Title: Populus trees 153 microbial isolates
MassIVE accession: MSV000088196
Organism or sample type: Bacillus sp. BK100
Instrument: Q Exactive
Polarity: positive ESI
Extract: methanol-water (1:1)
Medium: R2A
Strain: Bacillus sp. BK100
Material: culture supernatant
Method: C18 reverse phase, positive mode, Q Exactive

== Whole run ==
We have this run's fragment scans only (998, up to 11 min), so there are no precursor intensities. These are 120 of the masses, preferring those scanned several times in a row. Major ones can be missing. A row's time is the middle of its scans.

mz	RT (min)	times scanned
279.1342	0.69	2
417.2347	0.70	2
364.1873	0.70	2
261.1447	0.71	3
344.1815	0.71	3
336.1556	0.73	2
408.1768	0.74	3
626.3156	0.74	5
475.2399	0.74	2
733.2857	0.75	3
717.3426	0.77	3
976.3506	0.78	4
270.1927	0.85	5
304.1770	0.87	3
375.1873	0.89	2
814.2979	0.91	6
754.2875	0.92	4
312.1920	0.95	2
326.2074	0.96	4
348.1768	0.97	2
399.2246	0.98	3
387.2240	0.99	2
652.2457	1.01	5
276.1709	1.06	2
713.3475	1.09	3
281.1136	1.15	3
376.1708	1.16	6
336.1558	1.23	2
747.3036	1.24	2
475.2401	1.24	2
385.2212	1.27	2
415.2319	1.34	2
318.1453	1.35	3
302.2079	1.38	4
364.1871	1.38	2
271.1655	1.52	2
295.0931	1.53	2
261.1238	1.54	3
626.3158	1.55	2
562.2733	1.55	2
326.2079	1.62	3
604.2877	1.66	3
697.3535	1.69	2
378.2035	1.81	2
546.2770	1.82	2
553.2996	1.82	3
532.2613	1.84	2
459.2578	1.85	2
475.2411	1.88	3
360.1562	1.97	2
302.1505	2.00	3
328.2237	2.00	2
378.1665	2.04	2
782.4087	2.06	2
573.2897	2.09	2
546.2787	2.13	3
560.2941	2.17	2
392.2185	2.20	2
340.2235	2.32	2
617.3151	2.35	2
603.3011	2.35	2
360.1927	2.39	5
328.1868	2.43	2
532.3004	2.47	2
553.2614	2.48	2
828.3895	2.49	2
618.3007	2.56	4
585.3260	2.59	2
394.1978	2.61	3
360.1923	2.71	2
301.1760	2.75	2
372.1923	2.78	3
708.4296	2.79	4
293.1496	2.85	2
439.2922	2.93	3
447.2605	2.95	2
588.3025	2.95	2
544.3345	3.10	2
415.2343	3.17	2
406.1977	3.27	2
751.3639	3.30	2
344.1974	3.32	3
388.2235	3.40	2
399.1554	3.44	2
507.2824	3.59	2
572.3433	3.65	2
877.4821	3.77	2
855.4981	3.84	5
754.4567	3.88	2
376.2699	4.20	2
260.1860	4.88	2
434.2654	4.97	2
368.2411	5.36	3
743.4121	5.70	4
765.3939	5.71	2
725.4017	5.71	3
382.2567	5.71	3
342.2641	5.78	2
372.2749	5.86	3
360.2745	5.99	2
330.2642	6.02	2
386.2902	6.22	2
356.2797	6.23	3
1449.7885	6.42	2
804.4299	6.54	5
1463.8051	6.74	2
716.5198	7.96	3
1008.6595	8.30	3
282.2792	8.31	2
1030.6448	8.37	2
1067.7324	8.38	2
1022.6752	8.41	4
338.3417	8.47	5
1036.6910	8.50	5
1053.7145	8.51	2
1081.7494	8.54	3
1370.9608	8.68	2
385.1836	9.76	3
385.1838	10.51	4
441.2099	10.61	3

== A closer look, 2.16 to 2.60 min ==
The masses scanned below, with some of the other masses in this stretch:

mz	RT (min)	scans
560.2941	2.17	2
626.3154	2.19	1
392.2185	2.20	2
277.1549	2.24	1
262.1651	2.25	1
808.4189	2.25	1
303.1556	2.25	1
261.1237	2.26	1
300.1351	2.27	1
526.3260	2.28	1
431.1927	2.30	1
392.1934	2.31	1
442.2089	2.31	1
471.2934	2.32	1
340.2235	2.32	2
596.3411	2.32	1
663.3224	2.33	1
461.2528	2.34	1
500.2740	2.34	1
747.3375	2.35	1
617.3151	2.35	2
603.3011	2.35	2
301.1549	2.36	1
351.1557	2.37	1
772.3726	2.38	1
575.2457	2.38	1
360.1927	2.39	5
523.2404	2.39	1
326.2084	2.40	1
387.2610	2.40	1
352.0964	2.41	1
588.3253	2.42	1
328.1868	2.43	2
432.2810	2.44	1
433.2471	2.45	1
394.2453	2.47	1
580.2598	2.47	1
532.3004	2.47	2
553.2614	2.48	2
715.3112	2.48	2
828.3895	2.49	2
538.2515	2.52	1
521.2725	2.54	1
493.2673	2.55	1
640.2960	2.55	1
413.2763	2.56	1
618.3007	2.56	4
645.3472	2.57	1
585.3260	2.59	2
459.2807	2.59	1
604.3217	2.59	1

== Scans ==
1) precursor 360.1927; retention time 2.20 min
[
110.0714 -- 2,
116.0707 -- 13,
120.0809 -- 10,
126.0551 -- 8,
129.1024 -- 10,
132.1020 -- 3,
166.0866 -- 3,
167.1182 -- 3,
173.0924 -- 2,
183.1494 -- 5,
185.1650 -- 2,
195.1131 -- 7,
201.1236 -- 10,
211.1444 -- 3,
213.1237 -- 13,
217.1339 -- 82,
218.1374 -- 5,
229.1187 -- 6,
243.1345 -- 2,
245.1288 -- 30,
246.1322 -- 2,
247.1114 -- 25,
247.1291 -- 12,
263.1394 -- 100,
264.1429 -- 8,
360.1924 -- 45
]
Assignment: Assigned product ions: 263.1394 C14H19N2O3+, 247.1114 C18H15O+, 245.1288 C14H17N2O2+, 217.1339 C13H17N2O+. Likely formula C19H25N3O4 ([M+H]+, ion C19H26N3O4+).
Candidates for C19H25N3O4 [M+H]+, with the chance of each: 0.45 Pro-Phe-Pro, O=C(NC(Cc1ccccc1)C(=O)N1CCCC1C(=O)O)C1CCCN1; 0.55 not listed

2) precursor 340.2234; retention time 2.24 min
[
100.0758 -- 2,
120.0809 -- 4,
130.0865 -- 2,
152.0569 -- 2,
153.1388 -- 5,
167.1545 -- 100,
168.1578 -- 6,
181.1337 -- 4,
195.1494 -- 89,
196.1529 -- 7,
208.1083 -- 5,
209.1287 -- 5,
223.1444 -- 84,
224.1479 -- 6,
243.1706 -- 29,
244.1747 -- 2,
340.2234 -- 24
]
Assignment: Best ion formula, uncertain: C17H30N3O4+.

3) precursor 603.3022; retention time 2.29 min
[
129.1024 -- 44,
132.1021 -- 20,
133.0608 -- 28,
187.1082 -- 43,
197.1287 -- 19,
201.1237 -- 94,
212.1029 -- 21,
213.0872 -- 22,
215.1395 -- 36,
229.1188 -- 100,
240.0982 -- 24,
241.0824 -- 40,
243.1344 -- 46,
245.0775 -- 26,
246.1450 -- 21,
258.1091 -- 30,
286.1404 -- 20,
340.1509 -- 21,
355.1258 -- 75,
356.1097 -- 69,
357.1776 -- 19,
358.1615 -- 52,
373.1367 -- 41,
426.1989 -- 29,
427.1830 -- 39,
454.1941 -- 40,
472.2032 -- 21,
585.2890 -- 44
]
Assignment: Fragments with one fitting formula: 132.1021 C6H14NO2+. Candidate ion formulas, none certain: C30H43N4O9+, score 0.16. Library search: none.

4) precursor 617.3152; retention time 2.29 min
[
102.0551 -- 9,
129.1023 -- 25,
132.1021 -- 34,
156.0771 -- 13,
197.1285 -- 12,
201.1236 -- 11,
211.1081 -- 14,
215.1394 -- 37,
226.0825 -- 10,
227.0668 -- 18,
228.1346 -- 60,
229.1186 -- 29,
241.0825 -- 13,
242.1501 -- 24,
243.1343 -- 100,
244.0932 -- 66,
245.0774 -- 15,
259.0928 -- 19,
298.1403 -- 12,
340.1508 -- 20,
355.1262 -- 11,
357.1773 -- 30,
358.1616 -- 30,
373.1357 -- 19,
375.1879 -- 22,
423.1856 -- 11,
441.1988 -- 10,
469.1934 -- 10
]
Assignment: Best ion formula, uncertain: C26H45N6O11+.

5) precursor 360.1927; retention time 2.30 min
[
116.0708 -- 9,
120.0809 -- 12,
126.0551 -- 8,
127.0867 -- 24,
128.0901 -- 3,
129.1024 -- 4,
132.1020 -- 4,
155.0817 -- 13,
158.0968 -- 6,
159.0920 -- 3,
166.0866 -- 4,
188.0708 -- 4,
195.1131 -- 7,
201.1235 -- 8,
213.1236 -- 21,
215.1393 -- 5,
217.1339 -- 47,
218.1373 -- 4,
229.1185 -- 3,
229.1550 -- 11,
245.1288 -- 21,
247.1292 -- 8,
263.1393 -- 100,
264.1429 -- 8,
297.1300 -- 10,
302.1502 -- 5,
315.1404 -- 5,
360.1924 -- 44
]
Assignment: Fragments: 263.1393 C14H19N2O3+, 217.1339 C13H17N2O+, 127.0867 C6H11N2O+. [M+H]+ of C19H25N3O4; a weak lead is Pro-Pro-Phe, O=C(O)C(Cc1ccccc1)NC(=O)C1CCCN1C(=O)C1CCCN1 or something close to it.

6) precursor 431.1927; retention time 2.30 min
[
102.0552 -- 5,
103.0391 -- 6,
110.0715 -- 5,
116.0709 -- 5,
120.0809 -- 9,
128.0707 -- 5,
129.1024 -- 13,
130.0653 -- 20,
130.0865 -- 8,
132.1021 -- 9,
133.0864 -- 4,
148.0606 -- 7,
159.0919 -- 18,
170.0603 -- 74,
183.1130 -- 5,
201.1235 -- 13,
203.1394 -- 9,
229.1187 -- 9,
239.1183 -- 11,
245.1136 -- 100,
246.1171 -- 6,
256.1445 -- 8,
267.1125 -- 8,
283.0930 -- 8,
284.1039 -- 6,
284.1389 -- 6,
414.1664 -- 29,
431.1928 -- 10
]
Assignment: Composition C21H27N4O6+; not identified further.

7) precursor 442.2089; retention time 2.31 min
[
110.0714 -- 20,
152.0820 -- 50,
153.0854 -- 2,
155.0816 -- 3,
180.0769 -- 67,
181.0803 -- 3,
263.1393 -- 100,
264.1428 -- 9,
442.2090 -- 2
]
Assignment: Fragment formulas: 263.1393 C14H19N2O3+, 180.0769 C8H10N3O2+. [M+H]+ of C22H27N5O5; a weak lead is CC(=O)NC(Cc1cnc[nH]1)C(=O)N1CCCC1C(=O)NC(Cc1ccccc1)C(=O)O or something close to it.

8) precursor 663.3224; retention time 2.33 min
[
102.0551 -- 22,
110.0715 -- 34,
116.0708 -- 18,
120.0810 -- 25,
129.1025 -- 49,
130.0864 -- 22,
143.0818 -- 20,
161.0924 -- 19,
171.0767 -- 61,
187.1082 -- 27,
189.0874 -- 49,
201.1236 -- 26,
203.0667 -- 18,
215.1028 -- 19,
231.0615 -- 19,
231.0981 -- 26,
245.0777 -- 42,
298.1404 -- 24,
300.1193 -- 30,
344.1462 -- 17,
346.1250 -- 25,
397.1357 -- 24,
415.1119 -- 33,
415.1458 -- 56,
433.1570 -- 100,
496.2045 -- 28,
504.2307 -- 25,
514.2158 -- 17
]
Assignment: Fragments with one fitting formula: 171.0767 C7H11N2O3+, 143.0818 C6H11N2O2+, 130.0864 C6H12NO2+, 110.0715 C5H8N3+, 102.0551 C4H8NO2+. No formula scored well. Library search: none.

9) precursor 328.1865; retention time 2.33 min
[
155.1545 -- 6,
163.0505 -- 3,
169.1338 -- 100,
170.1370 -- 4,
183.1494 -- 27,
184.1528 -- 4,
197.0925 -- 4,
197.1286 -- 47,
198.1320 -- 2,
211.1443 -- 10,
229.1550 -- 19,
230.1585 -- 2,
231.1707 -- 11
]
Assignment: Likely formula C15H25N3O5 ([M+H]+, ion C15H26N3O5+). Likely class: Polypeptides.
Candidates for C15H25N3O5 [M+H]+, with the chance of each: 0.14 CCC(C)C(NC(=O)C1CCCN1C(=O)CNC(C)=O)C(=O)O (in silico); 0.86 not listed

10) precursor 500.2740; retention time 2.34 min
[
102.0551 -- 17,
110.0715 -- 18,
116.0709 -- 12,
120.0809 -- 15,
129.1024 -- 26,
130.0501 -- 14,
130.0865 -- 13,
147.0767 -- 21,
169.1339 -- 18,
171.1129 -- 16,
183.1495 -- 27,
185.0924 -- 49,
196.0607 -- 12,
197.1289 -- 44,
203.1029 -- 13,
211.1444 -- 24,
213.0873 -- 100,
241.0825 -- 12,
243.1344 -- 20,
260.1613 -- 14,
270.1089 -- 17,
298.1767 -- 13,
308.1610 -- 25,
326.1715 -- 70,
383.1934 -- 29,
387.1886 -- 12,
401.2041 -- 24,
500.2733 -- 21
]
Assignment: Fragments with one fitting formula: 171.1129 C8H15N2O2+, 169.1339 C9H17N2O+, 147.0767 C5H11N2O3+, 110.0715 C5H8N3+, 102.0551 C4H8NO2+. Candidate ion formulas, none certain: C25H39N3NaO6+, score 0.10. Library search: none.

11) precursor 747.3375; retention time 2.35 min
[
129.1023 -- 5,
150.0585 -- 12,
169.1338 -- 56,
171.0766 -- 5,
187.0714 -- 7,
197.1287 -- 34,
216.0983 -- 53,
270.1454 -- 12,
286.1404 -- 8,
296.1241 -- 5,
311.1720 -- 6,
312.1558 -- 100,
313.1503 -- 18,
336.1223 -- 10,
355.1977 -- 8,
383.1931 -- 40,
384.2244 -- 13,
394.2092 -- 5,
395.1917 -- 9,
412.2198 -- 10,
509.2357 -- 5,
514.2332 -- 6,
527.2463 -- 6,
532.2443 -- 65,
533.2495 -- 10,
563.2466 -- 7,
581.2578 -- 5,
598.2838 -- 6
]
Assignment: Fragments with one fitting formula: 171.0766 C7H11N2O3+, 169.1338 C9H17N2O+. No formula scored well. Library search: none.

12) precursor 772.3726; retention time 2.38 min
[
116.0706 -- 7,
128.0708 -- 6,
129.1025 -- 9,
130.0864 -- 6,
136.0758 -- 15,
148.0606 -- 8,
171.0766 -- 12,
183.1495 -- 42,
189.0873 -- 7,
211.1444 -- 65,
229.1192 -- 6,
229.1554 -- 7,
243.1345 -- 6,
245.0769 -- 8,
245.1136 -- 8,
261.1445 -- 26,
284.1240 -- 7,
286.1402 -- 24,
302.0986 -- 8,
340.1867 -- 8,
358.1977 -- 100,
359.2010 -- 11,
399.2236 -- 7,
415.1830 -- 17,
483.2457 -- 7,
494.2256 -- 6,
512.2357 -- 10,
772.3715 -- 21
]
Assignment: Likely formula C33H53N7O14 ([M+H]+, ion C33H54N7O14+).

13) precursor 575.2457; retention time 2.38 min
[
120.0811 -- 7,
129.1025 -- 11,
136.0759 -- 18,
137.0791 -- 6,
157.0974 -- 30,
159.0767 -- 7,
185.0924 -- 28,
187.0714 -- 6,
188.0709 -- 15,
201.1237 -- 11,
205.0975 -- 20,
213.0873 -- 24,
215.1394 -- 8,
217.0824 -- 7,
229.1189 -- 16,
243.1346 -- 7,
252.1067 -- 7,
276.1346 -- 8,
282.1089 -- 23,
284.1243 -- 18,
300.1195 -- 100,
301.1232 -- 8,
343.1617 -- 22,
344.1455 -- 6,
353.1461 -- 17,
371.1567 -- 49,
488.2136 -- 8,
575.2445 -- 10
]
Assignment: Likely formula C26H34N6O9 ([M+H]+, ion C26H35N6O9+). Likely class: Polypeptides.
Candidates for C26H34N6O9 [M+H]+, with the chance of each: 0.16 CC(NC(=O)C(CC(=O)O)NC(=O)C1CCCN1C(=O)C(N)CO)C(=O)NC(Cc1c[nH]c2ccccc12)C(=O)O (in silico); 0.84 not listed

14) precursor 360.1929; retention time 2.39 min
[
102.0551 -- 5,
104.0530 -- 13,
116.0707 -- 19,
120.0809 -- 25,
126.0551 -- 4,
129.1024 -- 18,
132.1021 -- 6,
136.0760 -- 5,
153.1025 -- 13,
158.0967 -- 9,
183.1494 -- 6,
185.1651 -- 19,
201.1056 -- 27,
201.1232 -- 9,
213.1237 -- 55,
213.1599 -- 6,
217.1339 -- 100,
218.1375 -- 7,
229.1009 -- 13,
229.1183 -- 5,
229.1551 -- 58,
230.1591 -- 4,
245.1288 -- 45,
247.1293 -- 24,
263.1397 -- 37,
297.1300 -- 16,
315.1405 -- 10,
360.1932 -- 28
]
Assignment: [M+H]+ of C19H25N3O4; probably Phe-Pro-Pro, NC(Cc1ccccc1)C(=O)N1CCCC1C(=O)N1CCCC1C(=O)O or a near isomer.

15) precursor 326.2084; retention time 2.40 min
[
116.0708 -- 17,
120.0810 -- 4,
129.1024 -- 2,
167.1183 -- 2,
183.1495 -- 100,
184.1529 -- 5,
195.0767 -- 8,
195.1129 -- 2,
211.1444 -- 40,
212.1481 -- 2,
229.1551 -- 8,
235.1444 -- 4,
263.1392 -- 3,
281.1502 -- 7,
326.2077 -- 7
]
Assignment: Likely formula C16H27N3O4 ([M+H]+, ion C16H28N3O4+).
Candidates for C16H27N3O4 [M+H]+, with the chance of each: 0.47 Pro-Ile-Pro, CCC(C)C(NC(=O)C1CCCN1)C(=O)N1CCCC1C(=O)O; 0.14 Pro-Leu-Pro, CC(C)CC(NC(=O)C1CCCN1)C(=O)N1CCCC1C(=O)O; 0.39 not listed

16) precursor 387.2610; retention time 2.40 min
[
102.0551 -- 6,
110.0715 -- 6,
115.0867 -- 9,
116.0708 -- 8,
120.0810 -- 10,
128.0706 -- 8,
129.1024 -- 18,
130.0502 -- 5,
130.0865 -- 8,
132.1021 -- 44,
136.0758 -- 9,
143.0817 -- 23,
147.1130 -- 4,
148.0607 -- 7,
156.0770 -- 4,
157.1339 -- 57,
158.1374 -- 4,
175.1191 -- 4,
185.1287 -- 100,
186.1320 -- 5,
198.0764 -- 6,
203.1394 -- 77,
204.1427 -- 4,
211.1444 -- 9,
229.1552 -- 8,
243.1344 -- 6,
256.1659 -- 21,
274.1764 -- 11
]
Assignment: Likely formula C18H34N4O5 ([M+H]+, ion C18H35N4O5+).

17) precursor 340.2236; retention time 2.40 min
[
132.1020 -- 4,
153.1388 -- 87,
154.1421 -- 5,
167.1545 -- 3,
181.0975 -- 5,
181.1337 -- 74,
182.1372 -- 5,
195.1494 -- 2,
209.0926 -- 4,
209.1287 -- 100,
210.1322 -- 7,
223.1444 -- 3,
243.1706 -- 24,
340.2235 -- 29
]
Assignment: Fragment formulas: 243.1706 C12H23N2O3+, 209.1287 C11H17N2O2+, 209.0926 C10H13N2O3+, 181.1337 C10H17N2O+, 181.0975 C9H13N2O2+, 153.1388 C9H17N2+. Likely formula C17H29N3O4 ([M+H]+, ion C17H30N3O4+).

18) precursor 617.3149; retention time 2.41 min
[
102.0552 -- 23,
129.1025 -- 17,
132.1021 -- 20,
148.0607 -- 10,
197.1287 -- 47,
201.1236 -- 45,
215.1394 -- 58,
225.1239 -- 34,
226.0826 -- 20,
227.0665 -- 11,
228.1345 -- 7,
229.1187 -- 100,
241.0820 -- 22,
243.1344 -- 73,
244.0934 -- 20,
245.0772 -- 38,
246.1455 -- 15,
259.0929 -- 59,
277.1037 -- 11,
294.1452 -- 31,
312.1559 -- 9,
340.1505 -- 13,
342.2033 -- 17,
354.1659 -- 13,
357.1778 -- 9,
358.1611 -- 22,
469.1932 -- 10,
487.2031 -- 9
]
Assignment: Fragments with one fitting formula: 148.0607 C5H10NO4+, 132.1021 C6H14NO2+, 102.0552 C4H8NO2+. No formula scored well. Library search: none.

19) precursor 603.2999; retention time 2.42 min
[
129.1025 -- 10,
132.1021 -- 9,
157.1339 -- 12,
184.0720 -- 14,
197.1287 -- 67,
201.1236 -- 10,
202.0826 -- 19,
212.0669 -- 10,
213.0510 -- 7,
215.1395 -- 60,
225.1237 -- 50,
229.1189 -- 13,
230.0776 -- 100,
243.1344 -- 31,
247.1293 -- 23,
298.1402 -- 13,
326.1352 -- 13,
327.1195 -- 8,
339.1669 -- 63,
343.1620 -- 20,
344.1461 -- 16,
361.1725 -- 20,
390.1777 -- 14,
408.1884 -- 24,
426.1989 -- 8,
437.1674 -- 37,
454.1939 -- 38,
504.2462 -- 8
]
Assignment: Fragments with one fitting formula: 157.1339 C8H17N2O+, 132.1021 C6H14NO2+. No formula scored well. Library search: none.

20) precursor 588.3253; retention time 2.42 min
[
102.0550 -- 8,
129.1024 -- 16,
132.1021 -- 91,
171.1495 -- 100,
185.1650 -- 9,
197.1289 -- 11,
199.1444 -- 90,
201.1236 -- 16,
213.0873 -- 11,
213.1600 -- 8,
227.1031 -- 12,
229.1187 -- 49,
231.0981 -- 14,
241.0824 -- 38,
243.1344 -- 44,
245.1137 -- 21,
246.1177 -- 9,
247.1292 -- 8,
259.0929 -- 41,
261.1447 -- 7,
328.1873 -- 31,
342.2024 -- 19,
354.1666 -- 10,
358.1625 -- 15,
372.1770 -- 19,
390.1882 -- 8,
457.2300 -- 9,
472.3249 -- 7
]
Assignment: Best ion formula, uncertain: C26H46N5O10+. Another ion of the same compound would help confirm this.

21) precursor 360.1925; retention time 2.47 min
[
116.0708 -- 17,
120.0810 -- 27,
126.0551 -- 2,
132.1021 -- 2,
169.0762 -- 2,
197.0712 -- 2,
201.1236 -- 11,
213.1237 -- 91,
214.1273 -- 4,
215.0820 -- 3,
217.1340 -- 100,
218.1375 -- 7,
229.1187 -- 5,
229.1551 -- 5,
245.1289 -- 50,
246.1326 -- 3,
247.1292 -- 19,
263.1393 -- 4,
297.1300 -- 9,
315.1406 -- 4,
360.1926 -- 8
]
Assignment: Assigned product ions: 217.1340 C13H17N2O+, 213.1237 C10H17N2O3+. [M+H]+ of C19H25N3O4; probably Phe-Pro-Pro, NC(Cc1ccccc1)C(=O)N1CCCC1C(=O)N1CCCC1C(=O)O or a near isomer.

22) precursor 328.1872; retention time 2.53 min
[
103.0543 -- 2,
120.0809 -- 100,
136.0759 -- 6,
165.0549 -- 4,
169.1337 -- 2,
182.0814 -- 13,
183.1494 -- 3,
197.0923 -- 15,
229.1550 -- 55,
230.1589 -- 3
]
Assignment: Likely formula C15H25N3O5 ([M+H]+, ion C15H26N3O5+). This scan alone may not settle the call.
Candidates for C15H25N3O5 [M+H]+, with the chance of each: 0.11 CCC(C)C(NC(=O)C1CCCN1C(=O)CNC(C)=O)C(=O)O (in silico); 0.89 not listed

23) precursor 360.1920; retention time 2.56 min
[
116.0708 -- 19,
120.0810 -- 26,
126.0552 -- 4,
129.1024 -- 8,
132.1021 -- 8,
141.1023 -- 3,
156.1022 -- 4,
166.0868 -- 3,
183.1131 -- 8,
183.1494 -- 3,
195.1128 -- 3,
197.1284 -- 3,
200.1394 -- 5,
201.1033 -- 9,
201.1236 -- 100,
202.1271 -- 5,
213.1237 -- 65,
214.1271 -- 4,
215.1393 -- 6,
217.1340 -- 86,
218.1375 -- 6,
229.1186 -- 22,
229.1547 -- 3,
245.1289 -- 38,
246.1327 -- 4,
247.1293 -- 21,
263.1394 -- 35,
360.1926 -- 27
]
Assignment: [M+H]+ of C19H25N3O4; probably Phe-Pro-Pro, NC(Cc1ccccc1)C(=O)N1CCCC1C(=O)N1CCCC1C(=O)O or a near isomer. Likely class: Polypeptides.

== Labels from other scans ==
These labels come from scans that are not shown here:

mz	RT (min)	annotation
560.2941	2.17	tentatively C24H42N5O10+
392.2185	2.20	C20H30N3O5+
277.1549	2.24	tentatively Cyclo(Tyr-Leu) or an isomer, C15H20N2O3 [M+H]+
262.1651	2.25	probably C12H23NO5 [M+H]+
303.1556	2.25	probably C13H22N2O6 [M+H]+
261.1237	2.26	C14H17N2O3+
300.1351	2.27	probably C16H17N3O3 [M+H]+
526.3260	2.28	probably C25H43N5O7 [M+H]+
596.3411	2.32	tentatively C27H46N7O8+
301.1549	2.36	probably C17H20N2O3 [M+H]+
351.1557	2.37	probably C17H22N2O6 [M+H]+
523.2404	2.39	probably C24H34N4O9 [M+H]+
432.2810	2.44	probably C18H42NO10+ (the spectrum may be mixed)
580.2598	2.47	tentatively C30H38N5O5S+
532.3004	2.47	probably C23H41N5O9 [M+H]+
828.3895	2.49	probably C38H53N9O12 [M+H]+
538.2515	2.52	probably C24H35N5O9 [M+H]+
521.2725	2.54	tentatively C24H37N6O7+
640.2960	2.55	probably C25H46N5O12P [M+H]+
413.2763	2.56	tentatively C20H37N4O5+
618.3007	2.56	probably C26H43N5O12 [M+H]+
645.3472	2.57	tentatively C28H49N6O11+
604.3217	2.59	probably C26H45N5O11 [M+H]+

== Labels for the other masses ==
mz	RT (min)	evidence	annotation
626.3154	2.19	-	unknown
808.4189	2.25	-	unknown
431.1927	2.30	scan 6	C21H27N4O6+
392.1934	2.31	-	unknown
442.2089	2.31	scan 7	tentatively CC(=O)NC(Cc1cnc[nH]1)C(=O)N1CCCC1C(=O)NC(Cc1ccccc1)C(=O)O or an isomer, C22H27N5O5 [M+H]+
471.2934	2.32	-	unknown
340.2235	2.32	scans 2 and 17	probably C17H29N3O4 [M+H]+
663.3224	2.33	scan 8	unknown
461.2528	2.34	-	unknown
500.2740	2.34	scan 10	unknown
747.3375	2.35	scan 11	unknown
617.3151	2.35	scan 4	tentatively C26H45N6O11+
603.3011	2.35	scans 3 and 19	unknown
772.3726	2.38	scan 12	probably C33H53N7O14 [M+H]+
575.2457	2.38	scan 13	probably C26H34N6O9 [M+H]+
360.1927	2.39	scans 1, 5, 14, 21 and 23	likely Phe-Pro-Pro or an isomer, C19H25N3O4 [M+H]+
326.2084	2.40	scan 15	probably C16H27N3O4 [M+H]+
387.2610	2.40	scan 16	probably C18H34N4O5 [M+H]+
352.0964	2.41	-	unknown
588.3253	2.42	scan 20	tentatively C26H46N5O10+
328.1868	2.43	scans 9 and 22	probably C15H25N3O5 [M+H]+
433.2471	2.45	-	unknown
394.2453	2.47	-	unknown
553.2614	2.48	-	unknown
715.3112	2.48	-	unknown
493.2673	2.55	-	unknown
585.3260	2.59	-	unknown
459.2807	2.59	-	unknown